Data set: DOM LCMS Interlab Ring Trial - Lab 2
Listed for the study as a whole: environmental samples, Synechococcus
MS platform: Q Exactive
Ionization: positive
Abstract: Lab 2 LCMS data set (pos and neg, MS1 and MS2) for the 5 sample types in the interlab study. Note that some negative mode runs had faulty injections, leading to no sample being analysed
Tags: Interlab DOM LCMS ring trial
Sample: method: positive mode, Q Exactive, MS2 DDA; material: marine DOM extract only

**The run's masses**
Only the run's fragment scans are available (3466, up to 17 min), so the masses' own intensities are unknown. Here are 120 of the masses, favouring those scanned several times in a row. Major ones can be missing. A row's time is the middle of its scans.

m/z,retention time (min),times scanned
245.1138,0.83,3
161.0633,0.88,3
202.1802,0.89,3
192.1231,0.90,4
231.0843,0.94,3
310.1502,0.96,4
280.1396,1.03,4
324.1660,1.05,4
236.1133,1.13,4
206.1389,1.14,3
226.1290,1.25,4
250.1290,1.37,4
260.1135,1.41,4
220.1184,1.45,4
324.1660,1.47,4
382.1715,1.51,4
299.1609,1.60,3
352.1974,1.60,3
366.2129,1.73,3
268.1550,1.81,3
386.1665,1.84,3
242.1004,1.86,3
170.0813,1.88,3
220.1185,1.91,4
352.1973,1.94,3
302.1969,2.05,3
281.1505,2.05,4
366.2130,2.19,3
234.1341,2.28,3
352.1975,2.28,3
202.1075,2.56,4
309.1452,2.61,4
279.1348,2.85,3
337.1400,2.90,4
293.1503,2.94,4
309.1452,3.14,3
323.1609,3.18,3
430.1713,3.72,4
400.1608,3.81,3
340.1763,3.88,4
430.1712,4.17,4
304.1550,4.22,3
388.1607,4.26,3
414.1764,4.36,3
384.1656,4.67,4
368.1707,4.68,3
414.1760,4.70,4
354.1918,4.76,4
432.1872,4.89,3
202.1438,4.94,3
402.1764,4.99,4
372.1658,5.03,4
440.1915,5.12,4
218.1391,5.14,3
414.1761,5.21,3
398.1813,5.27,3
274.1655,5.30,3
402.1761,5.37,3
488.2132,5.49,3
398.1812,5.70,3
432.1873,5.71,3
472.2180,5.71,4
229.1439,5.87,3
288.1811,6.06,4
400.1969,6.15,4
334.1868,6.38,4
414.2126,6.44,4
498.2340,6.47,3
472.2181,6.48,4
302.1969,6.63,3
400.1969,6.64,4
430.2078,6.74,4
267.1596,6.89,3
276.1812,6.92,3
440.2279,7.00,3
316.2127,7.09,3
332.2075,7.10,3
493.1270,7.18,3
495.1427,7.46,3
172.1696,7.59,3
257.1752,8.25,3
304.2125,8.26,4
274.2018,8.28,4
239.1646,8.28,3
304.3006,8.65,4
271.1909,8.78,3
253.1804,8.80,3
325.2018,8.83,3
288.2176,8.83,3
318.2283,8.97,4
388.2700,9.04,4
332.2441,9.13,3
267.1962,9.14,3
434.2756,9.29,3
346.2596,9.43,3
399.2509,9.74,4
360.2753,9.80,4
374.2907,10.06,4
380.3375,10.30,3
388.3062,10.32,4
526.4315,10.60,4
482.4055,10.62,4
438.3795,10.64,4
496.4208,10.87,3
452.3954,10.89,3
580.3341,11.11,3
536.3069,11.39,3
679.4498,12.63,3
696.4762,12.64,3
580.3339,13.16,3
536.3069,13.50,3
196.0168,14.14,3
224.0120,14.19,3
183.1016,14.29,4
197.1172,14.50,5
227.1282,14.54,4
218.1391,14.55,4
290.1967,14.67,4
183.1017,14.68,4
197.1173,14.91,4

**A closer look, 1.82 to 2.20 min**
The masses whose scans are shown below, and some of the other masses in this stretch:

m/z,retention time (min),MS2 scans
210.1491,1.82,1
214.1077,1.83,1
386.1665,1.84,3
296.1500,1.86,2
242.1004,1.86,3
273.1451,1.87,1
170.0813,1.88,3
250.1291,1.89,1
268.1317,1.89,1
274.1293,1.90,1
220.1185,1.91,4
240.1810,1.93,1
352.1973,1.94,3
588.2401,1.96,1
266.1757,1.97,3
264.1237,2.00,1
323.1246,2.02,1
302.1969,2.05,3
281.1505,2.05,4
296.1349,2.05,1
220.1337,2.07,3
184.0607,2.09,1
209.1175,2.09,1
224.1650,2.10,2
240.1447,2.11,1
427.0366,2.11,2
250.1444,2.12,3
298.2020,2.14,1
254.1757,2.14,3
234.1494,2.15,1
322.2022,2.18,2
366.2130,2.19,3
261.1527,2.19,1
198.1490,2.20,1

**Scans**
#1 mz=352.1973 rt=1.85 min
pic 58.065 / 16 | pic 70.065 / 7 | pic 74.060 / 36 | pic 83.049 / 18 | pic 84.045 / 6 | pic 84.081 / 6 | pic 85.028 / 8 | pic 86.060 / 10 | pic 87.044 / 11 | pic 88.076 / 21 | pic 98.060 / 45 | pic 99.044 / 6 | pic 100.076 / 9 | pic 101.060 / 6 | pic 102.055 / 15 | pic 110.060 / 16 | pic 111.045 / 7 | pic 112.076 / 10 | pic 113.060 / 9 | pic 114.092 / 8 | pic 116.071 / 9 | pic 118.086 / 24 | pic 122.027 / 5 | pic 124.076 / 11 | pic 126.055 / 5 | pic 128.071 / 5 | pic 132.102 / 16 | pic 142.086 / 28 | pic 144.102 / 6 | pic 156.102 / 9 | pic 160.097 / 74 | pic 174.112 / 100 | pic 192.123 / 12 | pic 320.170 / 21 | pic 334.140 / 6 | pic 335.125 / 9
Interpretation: C15H30NO8+; most likely C15H29NO8 as [M+H]+. No structure assigned. Class: Organooxygen compounds.
Peak assignments: m/z 58.065 C3H8N+ | m/z 70.065 C4H8N+ | m/z 74.060 C3H8NO+ | m/z 83.049 C5H7O+ | m/z 84.045 C4H6NO+ | m/z 84.081 C5H10N+ | m/z 85.028 C4H5O2+ | m/z 86.060 C4H8NO+ | m/z 87.044 C4H7O2+ | m/z 88.076 C4H10NO+ | m/z 98.060 C5H8NO+ | m/z 99.044 C5H7O2+ | m/z 100.076 C5H10NO+ | m/z 101.060 C5H9O2+ | m/z 102.055 C4H8NO2+ | m/z 110.060 C6H8NO+ | m/z 111.045 C6H7O2+ | m/z 112.076 C6H10NO+ | m/z 113.060 C6H9O2+ | m/z 114.092 C6H12NO+ | m/z 116.071 C5H10NO2+ | m/z 118.086 C5H12NO2+ | m/z 124.076 C7H10NO+ | m/z 126.055 C6H8NO2+ | m/z 128.071 C6H10NO2+ | m/z 132.102 C6H14NO2+ | m/z 142.086 C7H12NO2+ | m/z 144.102 C7H14NO2+ | m/z 156.102 C8H14NO2+ | m/z 160.097 C7H14NO3+ | m/z 174.112 C8H16NO3+ | m/z 192.123 C8H18NO4+ | m/z 320.170 C14H26NO7+ (loss of CH4O)

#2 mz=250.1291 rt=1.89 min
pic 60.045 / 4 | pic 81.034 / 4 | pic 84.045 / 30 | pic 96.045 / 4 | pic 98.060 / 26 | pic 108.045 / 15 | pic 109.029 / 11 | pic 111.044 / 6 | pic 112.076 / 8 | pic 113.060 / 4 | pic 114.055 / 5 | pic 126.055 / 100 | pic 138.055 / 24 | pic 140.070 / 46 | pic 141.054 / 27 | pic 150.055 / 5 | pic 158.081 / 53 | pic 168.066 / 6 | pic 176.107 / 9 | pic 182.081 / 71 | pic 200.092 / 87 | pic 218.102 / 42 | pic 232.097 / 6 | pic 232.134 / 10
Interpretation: C10H20NO6+; most likely C10H19NO6 as [M+H]+. No structure assigned. Class: Organooxygen compounds.
Peak assignments: m/z 60.045 C2H6NO+ | m/z 81.034 C5H5O+ | m/z 84.045 C4H6NO+ | m/z 96.045 C5H6NO+ | m/z 98.060 C5H8NO+ | m/z 108.045 C6H6NO+ | m/z 109.029 C6H5O2+ | m/z 111.044 C6H7O2+ | m/z 112.076 C6H10NO+ | m/z 113.060 C6H9O2+ | m/z 114.055 C5H8NO2+ | m/z 126.055 C6H8NO2+ | m/z 138.055 C7H8NO2+ | m/z 140.070 C7H10NO2+ | m/z 141.054 C7H9O3+ | m/z 150.055 C8H8NO2+ | m/z 158.081 C7H12NO3+ (loss of C3H8O3) | m/z 168.066 C8H10NO3+ | m/z 182.081 C9H12NO3+ | m/z 200.092 C9H14NO4+ | m/z 218.102 C9H16NO5+ (loss of CH4O)

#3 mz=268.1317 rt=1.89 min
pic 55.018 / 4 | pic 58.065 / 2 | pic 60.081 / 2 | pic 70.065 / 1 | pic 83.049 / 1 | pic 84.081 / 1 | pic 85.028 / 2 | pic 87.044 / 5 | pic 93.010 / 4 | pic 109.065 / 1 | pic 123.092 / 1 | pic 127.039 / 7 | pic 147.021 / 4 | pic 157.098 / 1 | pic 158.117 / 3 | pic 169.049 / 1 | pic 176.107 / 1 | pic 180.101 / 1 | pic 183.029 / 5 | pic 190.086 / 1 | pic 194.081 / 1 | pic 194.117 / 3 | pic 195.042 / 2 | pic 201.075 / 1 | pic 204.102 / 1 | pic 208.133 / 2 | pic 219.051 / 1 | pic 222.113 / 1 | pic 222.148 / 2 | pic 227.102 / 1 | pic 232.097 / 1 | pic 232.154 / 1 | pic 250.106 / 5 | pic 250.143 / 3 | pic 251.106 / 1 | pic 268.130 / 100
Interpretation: Mass differences fit HCl to 232.154. Low-mass fragments fit 158.117 C8H16NO2+, 109.065 C7H9O+, 87.044 C4H7O2+, 85.028 C4H5O2+, 84.081 C5H10N+, 83.049 C5H7O+, 70.065 C4H8N+, 60.081 C3H10N+, 58.065 C3H8N+, 55.018 C3H3O+. Often a marker: 85.028 (the acylcarnitine marker); isomers are possible. No formula scored well. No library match.

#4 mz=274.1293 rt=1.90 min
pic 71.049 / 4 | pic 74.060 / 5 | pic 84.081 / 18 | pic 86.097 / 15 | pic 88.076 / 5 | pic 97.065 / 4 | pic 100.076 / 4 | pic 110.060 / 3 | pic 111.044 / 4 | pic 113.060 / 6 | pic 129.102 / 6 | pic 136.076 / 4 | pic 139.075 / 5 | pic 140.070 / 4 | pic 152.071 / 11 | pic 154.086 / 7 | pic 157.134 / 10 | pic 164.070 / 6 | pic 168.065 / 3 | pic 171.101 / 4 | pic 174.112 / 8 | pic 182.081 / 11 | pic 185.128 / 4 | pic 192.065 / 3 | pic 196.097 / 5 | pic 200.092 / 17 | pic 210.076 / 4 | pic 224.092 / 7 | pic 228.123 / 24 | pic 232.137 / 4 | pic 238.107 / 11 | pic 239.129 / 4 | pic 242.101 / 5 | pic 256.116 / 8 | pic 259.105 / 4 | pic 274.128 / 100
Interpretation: C12H20NO6+; most likely C12H19NO6 as [M+H]+. No structure assigned.
Peak assignments: m/z 71.049 C4H7O+ | m/z 74.060 C3H8NO+ | m/z 84.081 C5H10N+ | m/z 86.097 C5H12N+ | m/z 88.076 C4H10NO+ | m/z 97.065 C6H9O+ | m/z 100.076 C5H10NO+ | m/z 110.060 C6H8NO+ | m/z 111.044 C6H7O2+ | m/z 113.060 C6H9O2+ | m/z 136.076 C8H10NO+ | m/z 139.075 C8H11O2+ | m/z 140.070 C7H10NO2+ | m/z 152.071 C8H10NO2+ | m/z 154.086 C8H12NO2+ | m/z 164.070 C9H10NO2+ | m/z 168.065 C8H10NO3+ | m/z 171.101 C9H15O3+ | m/z 174.112 C8H16NO3+ | m/z 182.081 C9H12NO3+ (loss of C3H8O3) | m/z 192.065 C10H10NO3+ | m/z 196.097 C10H14NO3+ (loss of C2H6O3) | m/z 200.092 C9H14NO4+ (loss of C3H6O2) | m/z 210.076 C10H12NO4+ | m/z 224.092 C11H14NO4+ | m/z 228.123 C11H18NO4+ (loss of CH2O2) | m/z 238.107 C12H16NO4+ (loss of 2 H2O) | m/z 242.101 C11H16NO5+ (loss of CH4O) | m/z 259.105 C11H17NO6+• | m/z 274.128 precursor

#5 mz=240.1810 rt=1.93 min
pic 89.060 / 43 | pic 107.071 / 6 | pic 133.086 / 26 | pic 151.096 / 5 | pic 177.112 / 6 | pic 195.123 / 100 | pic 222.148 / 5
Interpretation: C10H26NO5+; most likely C10H22O5 as [M+NH4]+. No structure assigned. Class: Organooxygen compounds.
Possible structures for C10H22O5 [M+NH4]+ (probability): 3,6,9,12-Tetraoxatetradecan-1-ol, CCOCCOCCOCCOCCO (0.43) | none of these (0.57)
Peak assignments: m/z 89.060 C4H9O2+ | m/z 107.071 C4H11O3+ | m/z 151.096 C6H15O4+ (loss of C4H11NO) | m/z 177.112 C8H17O4+ | m/z 195.123 C8H19O5+ (loss of C2H7N)

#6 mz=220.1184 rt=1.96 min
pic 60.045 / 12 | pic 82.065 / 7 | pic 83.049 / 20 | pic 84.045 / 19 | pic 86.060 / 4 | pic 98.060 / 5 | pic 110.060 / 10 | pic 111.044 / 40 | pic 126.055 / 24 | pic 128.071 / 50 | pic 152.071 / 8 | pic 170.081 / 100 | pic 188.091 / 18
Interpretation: C9H18NO5+; most likely C9H17NO5 as [M+H]+. No structure assigned. Class: Organooxygen compounds.
Peak assignments: m/z 60.045 C2H6NO+ | m/z 82.065 C5H8N+ | m/z 83.049 C5H7O+ | m/z 84.045 C4H6NO+ | m/z 86.060 C4H8NO+ | m/z 98.060 C5H8NO+ | m/z 110.060 C6H8NO+ | m/z 111.044 C6H7O2+ | m/z 126.055 C6H8NO2+ | m/z 128.071 C6H10NO2+ (loss of C3H8O3) | m/z 152.071 C8H10NO2+ | m/z 170.081 C8H12NO3+ | m/z 188.091 C8H14NO4+ (loss of CH4O)

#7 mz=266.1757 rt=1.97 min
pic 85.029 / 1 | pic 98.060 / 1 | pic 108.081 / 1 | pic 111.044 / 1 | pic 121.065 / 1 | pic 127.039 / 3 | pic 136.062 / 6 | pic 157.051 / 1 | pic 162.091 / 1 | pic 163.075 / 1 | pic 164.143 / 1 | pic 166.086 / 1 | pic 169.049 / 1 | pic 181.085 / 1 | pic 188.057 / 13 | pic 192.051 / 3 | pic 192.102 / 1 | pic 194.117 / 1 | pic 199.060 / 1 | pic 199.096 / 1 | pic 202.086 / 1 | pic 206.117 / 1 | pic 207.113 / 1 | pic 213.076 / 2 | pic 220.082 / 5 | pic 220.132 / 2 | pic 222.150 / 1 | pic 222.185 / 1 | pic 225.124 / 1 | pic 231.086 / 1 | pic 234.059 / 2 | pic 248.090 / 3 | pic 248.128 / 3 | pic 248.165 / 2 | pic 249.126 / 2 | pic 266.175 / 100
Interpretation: Tentative composition C15H24NO3+. A better scan would help confirm this.

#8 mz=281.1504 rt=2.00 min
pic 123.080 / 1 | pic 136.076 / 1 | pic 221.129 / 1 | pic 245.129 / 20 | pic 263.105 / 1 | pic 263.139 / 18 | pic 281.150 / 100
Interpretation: Ion formula C14H21N2O4+; adduct and structure open.
Possible structures for C14H20N2O4 [M+H]+ (probability): NCCCC(NC(Cc1ccccc1)C(=O)O)C(=O)O (0.16) | 2,5-bis(propylamino)terephthalic acid, CCCNc1cc(C(=O)O)c(NCCC)cc1C(=O)O (0.09) | none of these (0.75)
Peak assignments: m/z 136.076 C8H10NO+ | m/z 221.129 C12H17N2O2+ (loss of C2H4O2) | m/z 245.129 C14H17N2O2+ (loss of 2 H2O) | m/z 263.139 C14H19N2O3+ (loss of H2O) | m/z 281.150 precursor

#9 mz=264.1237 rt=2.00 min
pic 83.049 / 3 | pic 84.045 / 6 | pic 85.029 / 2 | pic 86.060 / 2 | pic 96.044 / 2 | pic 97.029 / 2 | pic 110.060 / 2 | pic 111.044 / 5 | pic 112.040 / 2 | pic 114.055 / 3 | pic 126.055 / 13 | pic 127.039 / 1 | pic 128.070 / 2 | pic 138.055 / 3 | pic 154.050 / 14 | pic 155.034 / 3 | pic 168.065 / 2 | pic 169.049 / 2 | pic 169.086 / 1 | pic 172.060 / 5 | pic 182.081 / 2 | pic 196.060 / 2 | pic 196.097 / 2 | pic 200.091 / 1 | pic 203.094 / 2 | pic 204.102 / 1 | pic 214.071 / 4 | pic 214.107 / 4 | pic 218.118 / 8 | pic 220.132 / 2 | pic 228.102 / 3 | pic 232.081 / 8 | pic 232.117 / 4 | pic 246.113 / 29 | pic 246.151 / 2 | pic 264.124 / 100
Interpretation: Ion formula C14H18NO4+; adduct and structure open.
Peak assignments: m/z 83.049 C5H7O+ | m/z 84.045 C4H6NO+ | m/z 85.029 C4H5O2+ | m/z 86.060 C4H8NO+ | m/z 96.044 C5H6NO+ | m/z 97.029 C5H5O2+ | m/z 110.060 C6H8NO+ | m/z 111.044 C6H7O2+ | m/z 112.040 C5H6NO2+ | m/z 114.055 C5H8NO2+ | m/z 126.055 C6H8NO2+ | m/z 127.039 C6H7O3+ | m/z 128.070 C6H10NO2+ | m/z 138.055 C7H8NO2+ | m/z 154.050 C7H8NO3+ | m/z 155.034 C7H7O4+ | m/z 168.065 C8H10NO3+ (loss of C6H8O) | m/z 169.049 C8H9O4+ (loss of C6H9N) | m/z 169.086 C9H13O3+ (loss of C5H5NO) | m/z 172.060 C7H10NO4+ (loss of C7H8) | m/z 182.081 C9H12NO3+ (loss of C5H6O) | m/z 196.060 C9H10NO4+ (loss of C5H8) | m/z 196.097 C10H14NO3+ (loss of C4H4O) | m/z 200.091 C9H14NO4+ (loss of C5H4) | m/z 204.102 C12H14NO2+ (loss of C2H4O2) | m/z 214.107 C10H16NO4+ (loss of C4H2) | m/z 218.118 C13H16NO2+ (loss of CH2O2) | m/z 228.102 C14H14NO2+ (loss of 2 H2O) | m/z 246.113 C14H16NO3+ (loss of H2O) | m/z 264.124 precursor

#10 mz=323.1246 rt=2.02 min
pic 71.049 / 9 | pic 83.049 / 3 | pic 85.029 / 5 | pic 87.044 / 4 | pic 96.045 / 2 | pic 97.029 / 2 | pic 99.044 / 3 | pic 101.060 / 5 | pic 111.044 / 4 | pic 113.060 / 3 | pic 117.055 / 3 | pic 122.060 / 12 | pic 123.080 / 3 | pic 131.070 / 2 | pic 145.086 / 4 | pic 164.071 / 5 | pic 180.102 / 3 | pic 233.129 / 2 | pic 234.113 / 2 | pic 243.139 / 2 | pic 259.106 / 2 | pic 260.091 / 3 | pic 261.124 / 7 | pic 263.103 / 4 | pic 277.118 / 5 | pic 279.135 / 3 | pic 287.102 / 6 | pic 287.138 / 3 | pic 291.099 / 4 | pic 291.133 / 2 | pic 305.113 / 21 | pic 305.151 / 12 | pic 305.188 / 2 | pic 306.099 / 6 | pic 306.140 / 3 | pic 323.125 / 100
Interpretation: Ion formula C15H19N2O6+; adduct and structure open.
Peak assignments: m/z 71.049 C4H7O+ | m/z 83.049 C5H7O+ | m/z 85.029 C4H5O2+ | m/z 87.044 C4H7O2+ | m/z 96.045 C5H6NO+ | m/z 97.029 C5H5O2+ | m/z 99.044 C5H7O2+ | m/z 101.060 C5H9O2+ | m/z 111.044 C6H7O2+ | m/z 113.060 C6H9O2+ | m/z 117.055 C5H9O3+ | m/z 122.060 C7H8NO+ | m/z 131.070 C6H11O3+ | m/z 145.086 C7H13O3+ | m/z 164.071 C9H10NO2+ | m/z 180.102 C10H14NO2+ | m/z 233.129 C13H17N2O2+ (loss of C2H2O4) | m/z 234.113 C13H16NO3+ (loss of C2H3NO3) | m/z 260.091 C14H14NO4+ (loss of CH5NO2) | m/z 261.124 C14H17N2O3+ (loss of CH2O3) | m/z 263.103 C13H15N2O4+ (loss of C2H4O2) | m/z 277.118 C14H17N2O4+ (loss of CH2O2) | m/z 279.135 C14H19N2O4+ (loss of CO2) | m/z 287.102 C15H15N2O4+ (loss of 2 H2O) | m/z 291.099 C14H15N2O5+ (loss of CH4O) | m/z 305.113 C15H17N2O5+ (loss of H2O) | m/z 323.125 precursor

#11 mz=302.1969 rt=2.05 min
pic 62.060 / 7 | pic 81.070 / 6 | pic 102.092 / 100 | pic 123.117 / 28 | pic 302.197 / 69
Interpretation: Tentatively CC1(C)CC(OC(=O)CCC(=O)O)CC(C)(C)N1CCO (C15H27NO5, [M+H]+).
Possible structures for C15H27NO5 [M+H]+ (probability): CC1(C)CC(OC(=O)CCC(=O)O)CC(C)(C)N1CCO (0.65) | CC1(C)CC(O)CC(C)(C)N1CCOC(=O)CCC(=O)O (0.05) | CCON1C(C)(C)CC(OC(=O)CCC(=O)O)CC1(C)C (0.04) | CC(O)N1C(C)(C)CC(OC(=O)CCC(=O)O)CC1(C)C (0.03) | none of these (0.23)
Peak assignments: m/z 62.060 C2H8NO+ | m/z 81.070 C6H9+ | m/z 102.092 C5H12NO+ | m/z 123.117 C9H15+ | m/z 302.197 precursor

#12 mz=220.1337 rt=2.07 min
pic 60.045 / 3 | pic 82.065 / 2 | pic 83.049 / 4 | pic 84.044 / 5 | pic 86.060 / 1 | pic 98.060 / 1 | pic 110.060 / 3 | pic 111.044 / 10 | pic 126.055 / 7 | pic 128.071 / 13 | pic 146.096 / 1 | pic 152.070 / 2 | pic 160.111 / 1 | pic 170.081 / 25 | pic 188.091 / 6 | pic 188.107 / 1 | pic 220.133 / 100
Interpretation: C13H18NO2+; most likely C13H17NO2 as [M+H]+. No structure assigned.
Peak assignments: m/z 60.045 C2H6NO+ | m/z 82.065 C5H8N+ | m/z 83.049 C5H7O+ | m/z 84.044 C4H6NO+ | m/z 86.060 C4H8NO+ | m/z 98.060 C5H8NO+ | m/z 110.060 C6H8NO+ | m/z 111.044 C6H7O2+ | m/z 126.055 C6H8NO2+ (loss of C7H10) | m/z 128.071 C6H10NO2+ (loss of C7H8) | m/z 146.096 C10H12N+ (loss of C3H6O2) | m/z 152.070 C8H10NO2+ (loss of C5H8) | m/z 160.111 C11H14N+ (loss of C2H4O2) | m/z 188.107 C12H14NO+ (loss of CH4O) | m/z 220.133 precursor

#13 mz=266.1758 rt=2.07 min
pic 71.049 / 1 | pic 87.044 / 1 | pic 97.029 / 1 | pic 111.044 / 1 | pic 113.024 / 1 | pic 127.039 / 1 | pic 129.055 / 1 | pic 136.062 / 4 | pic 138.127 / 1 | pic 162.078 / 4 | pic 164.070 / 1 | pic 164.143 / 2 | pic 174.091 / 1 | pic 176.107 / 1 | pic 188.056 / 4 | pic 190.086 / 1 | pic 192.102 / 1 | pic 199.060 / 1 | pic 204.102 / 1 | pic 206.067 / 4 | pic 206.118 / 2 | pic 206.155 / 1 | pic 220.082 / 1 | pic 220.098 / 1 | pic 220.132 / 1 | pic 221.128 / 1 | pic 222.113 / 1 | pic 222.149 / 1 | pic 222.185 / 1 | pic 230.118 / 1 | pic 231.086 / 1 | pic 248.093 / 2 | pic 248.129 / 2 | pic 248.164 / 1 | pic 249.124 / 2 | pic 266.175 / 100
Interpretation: Tentative composition C15H24NO3+. A better scan would help confirm this.

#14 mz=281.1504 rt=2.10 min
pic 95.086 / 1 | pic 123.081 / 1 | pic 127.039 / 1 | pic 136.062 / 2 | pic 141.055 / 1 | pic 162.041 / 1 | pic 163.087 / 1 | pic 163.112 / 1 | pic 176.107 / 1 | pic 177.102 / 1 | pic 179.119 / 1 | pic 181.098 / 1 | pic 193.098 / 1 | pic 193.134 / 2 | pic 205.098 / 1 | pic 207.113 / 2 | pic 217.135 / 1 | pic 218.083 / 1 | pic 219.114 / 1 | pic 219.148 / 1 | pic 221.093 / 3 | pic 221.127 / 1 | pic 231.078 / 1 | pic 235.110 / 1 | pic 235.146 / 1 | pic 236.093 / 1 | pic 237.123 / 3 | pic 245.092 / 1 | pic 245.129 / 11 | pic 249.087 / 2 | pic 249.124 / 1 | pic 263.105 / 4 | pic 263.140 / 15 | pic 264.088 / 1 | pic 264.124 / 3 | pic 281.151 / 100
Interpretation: Mass differences fit NH3 to 264.124, H2O to 263.140, 2 H2O to 245.129. Low-mass fragments fit 163.112 C11H15O+. No formula scored well. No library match.

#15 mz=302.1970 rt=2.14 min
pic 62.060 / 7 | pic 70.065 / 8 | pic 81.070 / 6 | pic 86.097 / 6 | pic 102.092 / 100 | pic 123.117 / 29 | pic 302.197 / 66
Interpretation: Tentatively CC1(C)CC(OC(=O)CCC(=O)O)CC(C)(C)N1CCO (C15H27NO5, [M+H]+).
Possible structures for C15H27NO5 [M+H]+ (probability): CC1(C)CC(OC(=O)CCC(=O)O)CC(C)(C)N1CCO (0.63) | CC1(C)CC(O)CC(C)(C)N1CCOC(=O)CCC(=O)O (0.05) | CCON1C(C)(C)CC(OC(=O)CCC(=O)O)CC1(C)C (0.04) | CC(O)N1C(C)(C)CC(OC(=O)CCC(=O)O)CC1(C)C (0.03) | none of these (0.25)
Peak assignments: m/z 62.060 C2H8NO+ | m/z 70.065 C4H8N+ | m/z 81.070 C6H9+ | m/z 86.097 C5H12N+ | m/z 102.092 C5H12NO+ | m/z 123.117 C9H15+ | m/z 302.197 precursor

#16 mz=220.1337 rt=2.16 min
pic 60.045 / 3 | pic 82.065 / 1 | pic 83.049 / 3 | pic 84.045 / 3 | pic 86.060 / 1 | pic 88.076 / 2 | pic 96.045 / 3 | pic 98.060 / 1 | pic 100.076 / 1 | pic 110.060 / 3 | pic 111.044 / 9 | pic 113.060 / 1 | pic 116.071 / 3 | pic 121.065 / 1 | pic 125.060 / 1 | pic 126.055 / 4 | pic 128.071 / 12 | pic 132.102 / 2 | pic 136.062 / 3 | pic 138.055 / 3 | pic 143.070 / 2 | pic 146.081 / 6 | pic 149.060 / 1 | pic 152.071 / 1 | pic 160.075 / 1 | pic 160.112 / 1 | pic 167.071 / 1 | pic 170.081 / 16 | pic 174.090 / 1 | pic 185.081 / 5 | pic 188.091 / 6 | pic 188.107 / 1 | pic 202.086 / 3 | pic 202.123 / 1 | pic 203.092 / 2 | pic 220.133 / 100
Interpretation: C13H18NO2+; most likely C13H17NO2 as [M+H]+. No structure assigned.
Peak assignments: m/z 60.045 C2H6NO+ | m/z 82.065 C5H8N+ | m/z 83.049 C5H7O+ | m/z 84.045 C4H6NO+ | m/z 86.060 C4H8NO+ | m/z 88.076 C4H10NO+ | m/z 96.045 C5H6NO+ | m/z 98.060 C5H8NO+ | m/z 100.076 C5H10NO+ | m/z 110.060 C6H8NO+ | m/z 111.044 C6H7O2+ | m/z 113.060 C6H9O2+ | m/z 116.071 C5H10NO2+ | m/z 121.065 C8H9O+ (loss of C5H9NO) | m/z 125.060 C7H9O2+ (loss of C6H9N) | m/z 126.055 C6H8NO2+ (loss of C7H10) | m/z 128.071 C6H10NO2+ (loss of C7H8) | m/z 132.102 C6H14NO2+ (loss of C7H4) | m/z 138.055 C7H8NO2+ (loss of C6H10) | m/z 149.060 C9H9O2+ (loss of C4H9N) | m/z 152.071 C8H10NO2+ (loss of C5H8) | m/z 160.075 C10H10NO+ (loss of C3H8O) | m/z 160.112 C11H14N+ (loss of C2H4O2) | m/z 188.107 C12H14NO+ (loss of CH4O) | m/z 202.123 C13H16NO+ (loss of H2O) | m/z 220.133 precursor

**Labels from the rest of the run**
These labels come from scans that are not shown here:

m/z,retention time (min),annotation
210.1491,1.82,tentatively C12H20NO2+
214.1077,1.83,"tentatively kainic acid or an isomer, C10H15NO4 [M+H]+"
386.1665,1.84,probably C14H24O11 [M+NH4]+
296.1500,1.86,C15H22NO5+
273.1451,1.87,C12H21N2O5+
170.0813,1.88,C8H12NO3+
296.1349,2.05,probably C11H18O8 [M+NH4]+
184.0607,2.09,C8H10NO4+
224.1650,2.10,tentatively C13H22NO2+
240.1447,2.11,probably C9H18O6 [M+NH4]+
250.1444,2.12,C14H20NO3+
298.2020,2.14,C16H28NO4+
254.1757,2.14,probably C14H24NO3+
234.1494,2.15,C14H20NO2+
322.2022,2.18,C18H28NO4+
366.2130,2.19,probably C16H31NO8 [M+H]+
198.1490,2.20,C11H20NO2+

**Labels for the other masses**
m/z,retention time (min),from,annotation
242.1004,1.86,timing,"probably [M+Na]+ of the molecule that gives 220.1185 (C9H17NO5), in a PEG-type series, so probably a contaminant"
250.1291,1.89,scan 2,probably C10H19NO6 [M+H]+
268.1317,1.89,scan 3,no label
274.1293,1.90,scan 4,probably C12H19NO6 [M+H]+
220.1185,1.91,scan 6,"probably C9H17NO5 [M+H]+, in a PEG-type series, so probably a contaminant"
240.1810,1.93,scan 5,probably C10H22O5 [M+NH4]+
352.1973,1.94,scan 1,"probably C15H29NO8 [M+H]+, in a PEG-type series, so probably a contaminant"
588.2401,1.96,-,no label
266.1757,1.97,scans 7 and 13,tentatively C15H24NO3+
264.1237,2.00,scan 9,C14H18NO4+
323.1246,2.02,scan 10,C15H19N2O6+
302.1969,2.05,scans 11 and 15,"tentatively CC1(C)CC(OC(=O)CCC(=O)O)CC(C)(C)N1CCO, C15H27NO5 [M+H]+, usually a lab contaminant"
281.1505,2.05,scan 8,C14H21N2O4+
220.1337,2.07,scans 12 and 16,probably C13H17NO2 [M+H]+
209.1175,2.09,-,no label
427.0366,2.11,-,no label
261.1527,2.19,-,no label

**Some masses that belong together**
- At 1.91 min, 2 masses probably come from one molecule, C9H17NO5, in a PEG-type series, so probably a contaminant: 220.1185 [M+H]+ and 242.1004 [M+Na]+.